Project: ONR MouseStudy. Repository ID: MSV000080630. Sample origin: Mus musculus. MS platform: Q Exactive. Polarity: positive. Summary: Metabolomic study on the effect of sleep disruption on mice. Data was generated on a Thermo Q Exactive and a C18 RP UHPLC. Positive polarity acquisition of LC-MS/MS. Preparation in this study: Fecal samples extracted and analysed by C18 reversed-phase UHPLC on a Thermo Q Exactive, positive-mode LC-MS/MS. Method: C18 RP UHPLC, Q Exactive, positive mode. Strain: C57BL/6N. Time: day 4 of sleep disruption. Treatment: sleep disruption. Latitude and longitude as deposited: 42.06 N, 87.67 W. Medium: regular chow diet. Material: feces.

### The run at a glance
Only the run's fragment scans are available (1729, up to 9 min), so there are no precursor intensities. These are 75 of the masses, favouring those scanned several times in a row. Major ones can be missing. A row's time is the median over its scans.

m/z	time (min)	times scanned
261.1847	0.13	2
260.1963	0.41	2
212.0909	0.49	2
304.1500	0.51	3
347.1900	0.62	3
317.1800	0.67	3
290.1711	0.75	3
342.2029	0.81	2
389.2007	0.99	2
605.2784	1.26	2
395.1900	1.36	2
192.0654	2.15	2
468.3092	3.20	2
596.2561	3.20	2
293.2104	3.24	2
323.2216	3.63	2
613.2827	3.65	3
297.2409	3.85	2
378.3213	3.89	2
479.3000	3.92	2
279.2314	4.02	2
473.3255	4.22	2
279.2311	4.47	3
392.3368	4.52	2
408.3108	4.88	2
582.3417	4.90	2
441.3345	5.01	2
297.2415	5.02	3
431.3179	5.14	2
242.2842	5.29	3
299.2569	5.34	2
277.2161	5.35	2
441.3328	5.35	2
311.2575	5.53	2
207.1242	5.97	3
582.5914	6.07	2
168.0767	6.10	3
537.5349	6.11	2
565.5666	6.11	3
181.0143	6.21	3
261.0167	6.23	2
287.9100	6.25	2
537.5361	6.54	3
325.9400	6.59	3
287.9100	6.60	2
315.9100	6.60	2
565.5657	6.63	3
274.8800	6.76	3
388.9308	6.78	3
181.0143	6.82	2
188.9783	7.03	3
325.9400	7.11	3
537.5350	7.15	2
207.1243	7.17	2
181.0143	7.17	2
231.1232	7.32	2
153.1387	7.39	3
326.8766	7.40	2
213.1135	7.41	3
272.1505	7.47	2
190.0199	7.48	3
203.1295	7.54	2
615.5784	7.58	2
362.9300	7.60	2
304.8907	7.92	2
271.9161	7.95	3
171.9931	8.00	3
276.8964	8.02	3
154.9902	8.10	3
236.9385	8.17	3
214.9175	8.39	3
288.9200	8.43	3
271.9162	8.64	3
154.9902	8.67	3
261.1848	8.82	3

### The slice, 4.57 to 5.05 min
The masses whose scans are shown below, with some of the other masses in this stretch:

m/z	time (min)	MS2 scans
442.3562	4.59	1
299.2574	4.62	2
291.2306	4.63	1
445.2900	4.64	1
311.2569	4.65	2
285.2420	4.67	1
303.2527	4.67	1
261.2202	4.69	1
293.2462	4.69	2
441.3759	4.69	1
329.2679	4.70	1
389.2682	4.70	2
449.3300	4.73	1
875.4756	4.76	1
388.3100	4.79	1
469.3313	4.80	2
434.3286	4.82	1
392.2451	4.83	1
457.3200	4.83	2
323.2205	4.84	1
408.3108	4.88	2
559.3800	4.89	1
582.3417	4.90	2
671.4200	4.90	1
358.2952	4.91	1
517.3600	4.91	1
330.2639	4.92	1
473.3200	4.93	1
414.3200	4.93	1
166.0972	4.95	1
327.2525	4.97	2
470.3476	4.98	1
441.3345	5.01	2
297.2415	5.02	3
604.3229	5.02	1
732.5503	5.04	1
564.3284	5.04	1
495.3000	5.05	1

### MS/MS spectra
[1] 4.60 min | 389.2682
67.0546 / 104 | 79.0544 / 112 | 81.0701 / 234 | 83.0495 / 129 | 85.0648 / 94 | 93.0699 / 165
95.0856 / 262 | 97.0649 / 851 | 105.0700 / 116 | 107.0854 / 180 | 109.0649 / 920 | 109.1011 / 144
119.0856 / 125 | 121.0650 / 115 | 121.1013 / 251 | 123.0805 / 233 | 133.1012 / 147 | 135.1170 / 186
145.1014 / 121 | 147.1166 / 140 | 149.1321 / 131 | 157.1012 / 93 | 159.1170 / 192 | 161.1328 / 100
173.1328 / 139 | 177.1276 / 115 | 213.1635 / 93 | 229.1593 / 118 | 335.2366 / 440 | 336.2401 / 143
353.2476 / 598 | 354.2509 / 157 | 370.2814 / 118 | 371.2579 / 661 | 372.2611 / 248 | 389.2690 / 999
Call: [M+H]+ of C24H36O4; a weak lead is 12beta-Hydroxy-3-oxochol-4-en-24-oic Acid, CC(CCC(=O)O)C1CCC2C3CCC4=CC(=O)CCC4(C)C3CC(O)C12C or something close to it. Estimated probability 0.51. Likely class: Steroids and steroid derivatives.
Ranked candidates for C24H36O4 [M+H]+:
12beta-Hydroxy-3-oxochol-4-en-24-oic Acid, CC(CCC(=O)O)C1CCC2C3CCC4=CC(=O)CCC4(C)C3CC(O)C12C, p=0.34
7alpha-hydroxy-3-oxochol-4-en-24-oate, CC(CCC(=O)O)C1CCC2C3C(O)CC4=CC(=O)CCC4(C)C3CCC12C, p=0.09
CC(CCC(=O)O)C1CCC2C3CCC4=CC(=O)CCC4(C)C3(O)CCC12C, p=0.06
6beta-Hydroxy-3-oxochol-4-en-24-oic Acid, CC(CCC(=O)O)C1CCC2C3CC(O)C4=CC(=O)CCC4(C)C3CCC12C, p=0.06
other, p=0.45
Annotated peaks:
389.2690 C24H37O4+ precursor
371.2579 C24H35O3+ (H2O lost)
353.2476 C24H33O2+ (2 H2O lost)
335.2366 C24H31O+ (3 H2O lost)
229.1593 C16H21O+
213.1635 C16H21+
177.1276 C12H17O+
173.1328 C13H17+
161.1328 C12H17+
159.1170 C12H15+
157.1012 C12H13+
149.1321 C11H17+
147.1166 C11H15+
145.1014 C11H13+
135.1170 C10H15+
133.1012 C10H13+
123.0805 C8H11O+
121.1013 C9H13+
121.0650 C8H9O+
119.0856 C9H11+
109.1011 C8H13+
109.0649 C7H9O+
107.0854 C8H11+
105.0700 C8H9+
97.0649 C6H9O+
95.0856 C7H11+
93.0699 C7H9+
85.0648 C5H9O+
83.0495 C5H7O+
81.0701 C6H9+
79.0544 C6H7+
67.0546 C5H7+

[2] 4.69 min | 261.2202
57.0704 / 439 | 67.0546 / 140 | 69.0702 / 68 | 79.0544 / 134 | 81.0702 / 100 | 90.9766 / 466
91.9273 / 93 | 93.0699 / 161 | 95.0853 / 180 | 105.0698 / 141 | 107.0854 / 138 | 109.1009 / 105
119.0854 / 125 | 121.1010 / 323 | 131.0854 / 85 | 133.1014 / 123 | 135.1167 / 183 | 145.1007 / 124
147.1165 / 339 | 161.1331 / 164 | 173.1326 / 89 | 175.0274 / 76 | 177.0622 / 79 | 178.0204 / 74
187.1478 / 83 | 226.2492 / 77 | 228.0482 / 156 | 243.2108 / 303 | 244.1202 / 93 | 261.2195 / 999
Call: The ion is C18H29O+. Estimated probability 1.00.
Annotated peaks:
261.2195 C18H29O+ precursor
243.2108 C18H27+ (H2O lost)
187.1478 C14H19+ (C4H10O lost)
173.1326 C13H17+ (C5H12O lost)
161.1331 C12H17+
147.1165 C11H15+
145.1007 C11H13+
135.1167 C10H15+
133.1014 C10H13+
131.0854 C10H11+
121.1010 C9H13+
119.0854 C9H11+
109.1009 C8H13+
107.0854 C8H11+
105.0698 C8H9+
95.0853 C7H11+
93.0699 C7H9+
81.0702 C6H9+
79.0544 C6H7+
69.0702 C5H9+
67.0546 C5H7+
57.0704 C4H9+

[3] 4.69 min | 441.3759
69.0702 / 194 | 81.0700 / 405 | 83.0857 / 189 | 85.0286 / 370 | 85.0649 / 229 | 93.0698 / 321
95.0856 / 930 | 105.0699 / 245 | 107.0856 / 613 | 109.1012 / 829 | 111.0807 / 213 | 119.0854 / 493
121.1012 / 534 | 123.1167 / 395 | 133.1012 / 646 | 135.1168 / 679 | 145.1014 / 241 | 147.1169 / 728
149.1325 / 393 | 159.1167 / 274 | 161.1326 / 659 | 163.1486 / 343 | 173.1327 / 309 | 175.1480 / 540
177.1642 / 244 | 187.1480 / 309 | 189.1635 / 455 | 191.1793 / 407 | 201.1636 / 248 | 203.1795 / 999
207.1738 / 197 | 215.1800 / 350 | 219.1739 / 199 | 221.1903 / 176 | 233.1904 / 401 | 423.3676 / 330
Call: Tentative composition C30H49O2+. Estimated probability 0.89. Likely class: Prenol lipids. This scan alone may not settle the call.
Annotated peaks:
233.1904 C16H25O+
221.1903 C15H25O+
219.1739 C15H23O+
215.1800 C16H23+
207.1738 C14H23O+
203.1795 C15H23+
201.1636 C15H21+
191.1793 C14H23+
189.1635 C14H21+
187.1480 C14H19+
177.1642 C13H21+
175.1480 C13H19+
173.1327 C13H17+
163.1486 C12H19+
161.1326 C12H17+
159.1167 C12H15+
149.1325 C11H17+
147.1169 C11H15+
145.1014 C11H13+
135.1168 C10H15+
133.1012 C10H13+
123.1167 C9H15+
121.1012 C9H13+
119.0854 C9H11+
111.0807 C7H11O+
109.1012 C8H13+
107.0856 C8H11+
105.0699 C8H9+
95.0856 C7H11+
93.0698 C7H9+
85.0649 C5H9O+
85.0286 C4H5O2+
83.0857 C6H11+
81.0700 C6H9+
69.0702 C5H9+

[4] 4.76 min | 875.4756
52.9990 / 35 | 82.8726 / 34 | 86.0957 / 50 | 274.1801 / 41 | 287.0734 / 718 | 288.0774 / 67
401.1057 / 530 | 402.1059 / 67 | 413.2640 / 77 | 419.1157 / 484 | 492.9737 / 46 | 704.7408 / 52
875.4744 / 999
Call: Ion C45H72NaO15+, likely [M+Na]+ of C45H72O15; structure open. Estimated probability 0.71.
Annotated peaks:
875.4744 C45H72NaO15+ precursor
413.2640 C24H38NaO4+
287.0734 C10H16NaO8+
52.9990 CH2NaO+

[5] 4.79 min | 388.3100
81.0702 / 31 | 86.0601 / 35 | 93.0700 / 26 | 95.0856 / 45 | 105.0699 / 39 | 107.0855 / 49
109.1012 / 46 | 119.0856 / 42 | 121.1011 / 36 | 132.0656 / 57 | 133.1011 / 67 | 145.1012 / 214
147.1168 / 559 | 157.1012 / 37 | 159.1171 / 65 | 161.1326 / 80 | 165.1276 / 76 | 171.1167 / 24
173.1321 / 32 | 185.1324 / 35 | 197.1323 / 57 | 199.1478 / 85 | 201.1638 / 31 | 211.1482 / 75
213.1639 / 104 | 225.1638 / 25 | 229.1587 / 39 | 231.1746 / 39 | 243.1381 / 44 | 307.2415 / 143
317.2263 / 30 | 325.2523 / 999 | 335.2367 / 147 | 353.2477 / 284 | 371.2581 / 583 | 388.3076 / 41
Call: By mass alone: 161.1326 C12H17+, 159.1171 C12H15+, 147.1168 C11H15+, 145.1012 C11H13+, 133.1011 C10H13+, 132.0656 C5H10NO3+. Formula: undetermined. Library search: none.

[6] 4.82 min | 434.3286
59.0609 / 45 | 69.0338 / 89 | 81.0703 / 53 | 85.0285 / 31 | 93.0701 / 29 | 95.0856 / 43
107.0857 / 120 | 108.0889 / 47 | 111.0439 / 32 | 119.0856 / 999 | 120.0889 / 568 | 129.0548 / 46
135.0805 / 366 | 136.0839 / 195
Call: Tentative composition C26H44NO4+. This scan alone may not settle the call. Estimated probability 0.88.
Annotated peaks:
135.0805 C9H11O+
129.0548 C6H9O3+
119.0856 C9H11+
107.0857 C8H11+
95.0856 C7H11+
81.0703 C6H9+
69.0338 C4H5O+

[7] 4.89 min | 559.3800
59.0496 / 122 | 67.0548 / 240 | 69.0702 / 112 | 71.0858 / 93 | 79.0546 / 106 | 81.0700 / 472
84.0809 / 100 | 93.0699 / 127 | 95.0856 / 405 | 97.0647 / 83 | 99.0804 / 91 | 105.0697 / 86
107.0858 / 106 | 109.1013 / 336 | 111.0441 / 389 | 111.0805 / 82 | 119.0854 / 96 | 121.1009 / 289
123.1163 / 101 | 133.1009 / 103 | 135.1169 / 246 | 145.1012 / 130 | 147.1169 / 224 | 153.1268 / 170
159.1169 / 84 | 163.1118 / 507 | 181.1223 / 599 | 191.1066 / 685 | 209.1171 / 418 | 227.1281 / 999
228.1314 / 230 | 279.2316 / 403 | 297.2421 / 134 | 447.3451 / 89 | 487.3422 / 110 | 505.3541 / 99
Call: By mass alone: 159.1169 C12H15+, 147.1169 C11H15+, 145.1012 C11H13+, 135.1169 C10H15+, 133.1009 C10H13+, 121.1009 C9H13+, 119.0854 C9H11+, 109.1013 C8H13+, 107.0858 C8H11+, 105.0697 C8H9+, 95.0856 C7H11+, 93.0699 C7H9+, 84.0809 C5H10N+, 81.0700 C6H9+, 79.0546 C6H7+, 71.0858 C5H11+, 69.0702 C5H9+, 67.0548 C5H7+, 59.0496 C3H7O+. Formula: undetermined. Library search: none.

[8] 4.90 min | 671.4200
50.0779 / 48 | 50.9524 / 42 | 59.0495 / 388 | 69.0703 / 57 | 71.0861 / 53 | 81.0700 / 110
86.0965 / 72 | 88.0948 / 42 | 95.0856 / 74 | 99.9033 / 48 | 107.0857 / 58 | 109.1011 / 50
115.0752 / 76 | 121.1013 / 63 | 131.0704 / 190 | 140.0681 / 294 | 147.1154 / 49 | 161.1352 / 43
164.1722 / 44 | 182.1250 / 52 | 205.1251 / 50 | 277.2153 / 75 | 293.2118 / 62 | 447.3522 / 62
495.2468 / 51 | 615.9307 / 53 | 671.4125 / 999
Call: By mass alone: 121.1013 C9H13+, 109.1011 C8H13+, 107.0857 C8H11+, 95.0856 C7H11+, 86.0965 C5H12N+, 81.0700 C6H9+, 71.0861 C5H11+, 69.0703 C5H9+, 59.0495 C3H7O+. Commonly read as 86.0965 (leucine or isoleucine immonium), though other structures fit. Formula: undetermined. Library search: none.

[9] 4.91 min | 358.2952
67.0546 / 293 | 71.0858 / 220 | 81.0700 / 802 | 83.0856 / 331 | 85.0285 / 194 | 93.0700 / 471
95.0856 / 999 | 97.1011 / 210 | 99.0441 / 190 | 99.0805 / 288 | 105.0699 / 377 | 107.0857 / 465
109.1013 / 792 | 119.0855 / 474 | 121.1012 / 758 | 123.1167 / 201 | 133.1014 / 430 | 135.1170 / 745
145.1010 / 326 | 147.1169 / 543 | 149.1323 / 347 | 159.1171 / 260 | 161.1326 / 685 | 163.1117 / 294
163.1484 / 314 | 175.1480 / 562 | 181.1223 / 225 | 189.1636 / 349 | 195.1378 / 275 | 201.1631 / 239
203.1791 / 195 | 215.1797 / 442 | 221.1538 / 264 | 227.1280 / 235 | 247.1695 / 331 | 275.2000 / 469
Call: The ion is C20H40NO4+. This scan alone may not settle the call. Estimated probability 0.97.
Annotated peaks:
195.1378 C12H19O2+
189.1636 C14H21+
181.1223 C11H17O2+
175.1480 C13H19+
163.1484 C12H19+
163.1117 C11H15O+
161.1326 C12H17+
159.1171 C12H15+
149.1323 C11H17+
147.1169 C11H15+
145.1010 C11H13+
135.1170 C10H15+
133.1014 C10H13+
123.1167 C9H15+
121.1012 C9H13+
119.0855 C9H11+
109.1013 C8H13+
107.0857 C8H11+
105.0699 C8H9+
99.0805 C6H11O+
99.0441 C5H7O2+
97.1011 C7H13+
95.0856 C7H11+
93.0700 C7H9+
85.0285 C4H5O2+
83.0856 C6H11+
81.0700 C6H9+
71.0858 C5H11+
67.0546 C5H7+

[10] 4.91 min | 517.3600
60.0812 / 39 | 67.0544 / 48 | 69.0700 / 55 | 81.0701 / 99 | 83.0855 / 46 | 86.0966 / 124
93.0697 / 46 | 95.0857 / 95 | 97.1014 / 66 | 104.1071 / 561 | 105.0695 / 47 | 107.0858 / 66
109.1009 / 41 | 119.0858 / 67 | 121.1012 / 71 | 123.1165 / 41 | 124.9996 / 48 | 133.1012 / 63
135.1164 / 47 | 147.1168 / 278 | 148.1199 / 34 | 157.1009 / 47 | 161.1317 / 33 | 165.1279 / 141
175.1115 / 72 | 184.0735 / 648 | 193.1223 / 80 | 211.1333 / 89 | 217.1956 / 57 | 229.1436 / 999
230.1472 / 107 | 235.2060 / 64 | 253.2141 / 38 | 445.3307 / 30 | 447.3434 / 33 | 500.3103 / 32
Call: By mass alone: 147.1168 C11H15+, 133.1012 C10H13+, 121.1012 C9H13+, 119.0858 C9H11+, 107.0858 C8H11+, 104.1071 C5H14NO+, 97.1014 C7H13+, 95.0857 C7H11+, 86.0966 C5H12N+, 81.0701 C6H9+, 69.0700 C5H9+. Commonly read as 104.1071 (choline), though other structures fit. Formula: undetermined. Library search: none.

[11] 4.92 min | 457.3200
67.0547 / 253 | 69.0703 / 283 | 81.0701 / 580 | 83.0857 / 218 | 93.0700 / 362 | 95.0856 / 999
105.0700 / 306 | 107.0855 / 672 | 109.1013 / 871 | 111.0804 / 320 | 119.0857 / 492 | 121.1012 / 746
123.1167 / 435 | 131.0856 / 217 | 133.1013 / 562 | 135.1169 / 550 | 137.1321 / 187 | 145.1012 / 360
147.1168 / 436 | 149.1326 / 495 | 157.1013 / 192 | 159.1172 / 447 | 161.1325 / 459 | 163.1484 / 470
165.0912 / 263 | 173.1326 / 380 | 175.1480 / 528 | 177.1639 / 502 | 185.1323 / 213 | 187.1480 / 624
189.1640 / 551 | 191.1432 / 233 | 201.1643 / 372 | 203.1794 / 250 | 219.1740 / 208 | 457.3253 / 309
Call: By mass alone: 173.1326 C13H17+, 163.1484 C12H19+, 161.1325 C12H17+, 159.1172 C12H15+, 157.1013 C12H13+, 149.1326 C11H17+, 147.1168 C11H15+, 145.1012 C11H13+, 135.1169 C10H15+, 133.1013 C10H13+, 131.0856 C10H11+, 123.1167 C9H15+, 121.1012 C9H13+, 119.0857 C9H11+, 109.1013 C8H13+, 107.0855 C8H11+, 105.0700 C8H9+, 95.0856 C7H11+, 93.0700 C7H9+, 83.0857 C6H11+, 81.0701 C6H9+, 69.0703 C5H9+, 67.0547 C5H7+. Tentative formulas, best first: C31H41N2O+ 0.15. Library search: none.

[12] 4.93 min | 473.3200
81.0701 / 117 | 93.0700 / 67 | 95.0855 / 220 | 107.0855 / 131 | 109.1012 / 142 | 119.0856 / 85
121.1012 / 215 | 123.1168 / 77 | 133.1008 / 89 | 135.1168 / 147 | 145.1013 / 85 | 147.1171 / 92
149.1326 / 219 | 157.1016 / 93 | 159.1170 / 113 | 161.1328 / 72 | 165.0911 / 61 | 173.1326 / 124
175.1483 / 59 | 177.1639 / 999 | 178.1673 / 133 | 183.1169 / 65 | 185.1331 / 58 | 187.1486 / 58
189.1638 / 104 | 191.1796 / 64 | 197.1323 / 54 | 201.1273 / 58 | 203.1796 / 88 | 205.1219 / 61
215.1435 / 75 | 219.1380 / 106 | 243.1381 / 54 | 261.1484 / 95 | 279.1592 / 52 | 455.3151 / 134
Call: [M+Na]+ of C27H46O5; a weak lead is trihydroxycholestanoic acid, CC(CCCC(C)C1CCC2C3C(O)CC4CC(O)CCC4(C)C3CC(O)C12C)C(=O)O or something close to it. Another ion of the same compound would help confirm this. Estimated probability 0.54.
Annotated peaks:
455.3151 C27H44NaO4+ (H2O lost)
279.1592 C16H23O4+
261.1484 C16H21O3+
243.1381 C16H19O2+
219.1380 C14H19O2+
215.1435 C15H19O+
205.1219 C13H17O2+
203.1796 C15H23+
201.1273 C14H17O+
197.1323 C15H17+
191.1796 C14H23+
189.1638 C14H21+
187.1486 C14H19+
185.1331 C14H17+
183.1169 C14H15+
177.1639 C13H21+
175.1483 C13H19+
173.1326 C13H17+
165.0911 C10H13O2+
161.1328 C12H17+
159.1170 C12H15+
157.1016 C12H13+
149.1326 C11H17+
147.1171 C11H15+
145.1013 C11H13+
135.1168 C10H15+
133.1008 C10H13+
123.1168 C9H15+
121.1012 C9H13+
119.0856 C9H11+
109.1012 C8H13+
107.0855 C8H11+
95.0855 C7H11+
93.0700 C7H9+
81.0701 C6H9+

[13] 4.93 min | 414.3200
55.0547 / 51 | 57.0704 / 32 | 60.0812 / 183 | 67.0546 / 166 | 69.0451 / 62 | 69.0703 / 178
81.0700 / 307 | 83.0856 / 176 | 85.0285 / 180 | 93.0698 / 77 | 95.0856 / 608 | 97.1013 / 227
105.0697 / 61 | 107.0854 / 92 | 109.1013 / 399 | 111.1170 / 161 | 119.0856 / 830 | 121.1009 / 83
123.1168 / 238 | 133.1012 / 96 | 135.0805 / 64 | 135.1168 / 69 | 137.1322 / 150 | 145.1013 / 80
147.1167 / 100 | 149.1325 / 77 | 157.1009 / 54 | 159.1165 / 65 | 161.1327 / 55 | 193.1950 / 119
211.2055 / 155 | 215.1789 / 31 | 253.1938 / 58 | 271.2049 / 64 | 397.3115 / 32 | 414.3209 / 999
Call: The ion is C23H44NO5+. Estimated probability 1.00.
Annotated peaks:
414.3209 C23H44NO5+ precursor
211.2055 C14H27O+
193.1950 C14H25+
161.1327 C12H17+
159.1165 C12H15+
157.1009 C12H13+
149.1325 C11H17+
147.1167 C11H15+
145.1013 C11H13+
137.1322 C10H17+
135.1168 C10H15+
135.0805 C9H11O+
133.1012 C10H13+
123.1168 C9H15+
121.1009 C9H13+
119.0856 C9H11+
111.1170 C8H15+
109.1013 C8H13+
107.0854 C8H11+
105.0697 C8H9+
97.1013 C7H13+
95.0856 C7H11+
93.0698 C7H9+
85.0285 C4H5O2+
83.0856 C6H11+
81.0700 C6H9+
69.0703 C5H9+
67.0546 C5H7+
60.0812 C3H10N+
55.0547 C4H7+

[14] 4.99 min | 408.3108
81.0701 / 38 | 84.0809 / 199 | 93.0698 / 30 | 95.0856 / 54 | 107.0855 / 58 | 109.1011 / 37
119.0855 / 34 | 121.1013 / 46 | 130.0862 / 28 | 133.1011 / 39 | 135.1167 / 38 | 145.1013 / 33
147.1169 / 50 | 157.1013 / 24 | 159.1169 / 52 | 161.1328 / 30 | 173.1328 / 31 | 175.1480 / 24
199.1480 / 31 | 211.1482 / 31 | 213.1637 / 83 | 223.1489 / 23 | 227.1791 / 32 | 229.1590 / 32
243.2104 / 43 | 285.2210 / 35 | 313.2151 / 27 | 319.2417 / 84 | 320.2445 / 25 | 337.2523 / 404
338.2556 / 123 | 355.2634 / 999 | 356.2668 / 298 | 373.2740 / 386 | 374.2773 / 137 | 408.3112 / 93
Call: [M+NH4]+ of C24H38O4; a weak lead is 7alpha-hydroxy-3-oxo-5beta-cholan-24-oate, CC(CCC(=O)O)C1CCC2C3C(O)CC4CC(=O)CCC4(C)C3CCC12C or something close to it. Estimated probability 0.68. Likely class: Steroids and steroid derivatives.
Ranked candidates for C24H38O4 [M+NH4]+:
7alpha-hydroxy-3-oxo-5beta-cholan-24-oate, CC(CCC(=O)O)C1CCC2C3C(O)CC4CC(=O)CCC4(C)C3CCC12C, p=0.41
12alpha-hydroxy-3-oxo-5beta-cholan-24-oate, CC(CCC(=O)O)C1CCC2C3CCC4CC(=O)CCC4(C)C3CC(O)C12C, p=0.24
3beta-Hydroxy-11-oxo-5beta-cholan-24-oic Acid, CC(CCC(=O)O)C1CCC2C3CCC4CC(O)CCC4(C)C3C(=O)CC12C, p=0.06
CC(CCC(=O)O)C1CCC2C3CC(=O)C4CC(O)CCC4(C)C3CCC12C, p=0.05
other, p=0.24
Annotated peaks:
408.3112 C24H42NO4+ precursor
373.2740 C24H37O3+ (H2O + NH3 lost)
355.2634 C24H35O2+ (2 H2O + NH3 lost)
337.2523 C24H33O+
319.2417 C24H31+
243.2104 C18H27+
213.1637 C16H21+
159.1169 C12H15+
147.1169 C11H15+
121.1013 C9H13+
107.0855 C8H11+
95.0856 C7H11+

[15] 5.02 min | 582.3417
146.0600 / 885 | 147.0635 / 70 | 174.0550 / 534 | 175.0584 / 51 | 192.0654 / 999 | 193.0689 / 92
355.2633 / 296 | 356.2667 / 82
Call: Ion C34H48NO7+, likely [M+H]+ of C34H47NO7; structure open. Estimated probability 0.91. Likely class: Steroids and steroid derivatives. This scan alone may not settle the call.
Ranked candidates for C34H47NO7 [M+H]+:
CC(CCC(=O)O)C1CCC2C3C(O)CC4CC(OC(=O)CC5C(=O)Nc6ccccc65)CCC4(C)C3CC(O)C12C (in silico), p=0.15
other, p=0.85
Annotated peaks:
355.2633 C24H35O2+
192.0654 C10H10NO3+
174.0550 C10H8NO2+
146.0600 C9H8NO+

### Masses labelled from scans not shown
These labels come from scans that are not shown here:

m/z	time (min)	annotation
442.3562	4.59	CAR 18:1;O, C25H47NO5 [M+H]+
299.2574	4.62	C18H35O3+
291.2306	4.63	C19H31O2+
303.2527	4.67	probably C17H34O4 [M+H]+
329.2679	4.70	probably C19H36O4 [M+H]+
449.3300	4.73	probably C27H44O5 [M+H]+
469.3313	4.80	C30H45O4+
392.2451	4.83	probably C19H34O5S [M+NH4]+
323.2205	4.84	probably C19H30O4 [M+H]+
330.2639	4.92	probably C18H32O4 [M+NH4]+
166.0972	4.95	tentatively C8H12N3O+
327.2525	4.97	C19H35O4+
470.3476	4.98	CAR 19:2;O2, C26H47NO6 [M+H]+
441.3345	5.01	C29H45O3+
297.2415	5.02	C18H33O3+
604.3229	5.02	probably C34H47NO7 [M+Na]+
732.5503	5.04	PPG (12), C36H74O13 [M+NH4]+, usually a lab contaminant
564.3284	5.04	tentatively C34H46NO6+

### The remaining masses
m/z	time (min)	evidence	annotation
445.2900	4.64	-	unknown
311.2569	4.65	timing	probably [M+H-H2O]+ of the molecule that gives 329.2679 (C19H36O4)
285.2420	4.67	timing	probably [M+H-H2O]+ of the molecule that gives 303.2527 (C17H34O4)
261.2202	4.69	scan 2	C18H29O+
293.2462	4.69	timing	probably [M+H-2H2O]+ of the molecule that gives 329.2679 (C19H36O4)
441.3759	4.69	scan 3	tentatively C30H49O2+
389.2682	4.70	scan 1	tentatively 12beta-Hydroxy-3-oxochol-4-en-24-oic Acid or an isomer, C24H36O4 [M+H]+
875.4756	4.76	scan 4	probably C45H72O15 [M+Na]+
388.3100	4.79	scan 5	unknown
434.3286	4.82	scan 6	tentatively C26H44NO4+
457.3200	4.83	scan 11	unknown
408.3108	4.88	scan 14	tentatively 7alpha-hydroxy-3-oxo-5beta-cholan-24-oate or an isomer, C24H38O4 [M+NH4]+
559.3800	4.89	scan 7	unknown
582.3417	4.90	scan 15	probably C34H47NO7 [M+H]+
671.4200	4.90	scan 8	unknown
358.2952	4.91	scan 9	probably C20H40NO4+
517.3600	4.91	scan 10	unknown
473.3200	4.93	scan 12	tentatively trihydroxycholestanoic acid or an isomer, C27H46O5 [M+Na]+
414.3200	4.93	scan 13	C23H44NO5+
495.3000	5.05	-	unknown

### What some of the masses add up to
- At 4.67 min, 2 masses probably come from one molecule, C17H34O4: 303.2527 [M+H]+ and 285.2420 [M+H-H2O]+.
- At 4.70 min, 3 masses probably come from one molecule, C19H36O4: 329.2679 [M+H]+, 311.2569 [M+H-H2O]+ and 293.2462 [M+H-2H2O]+.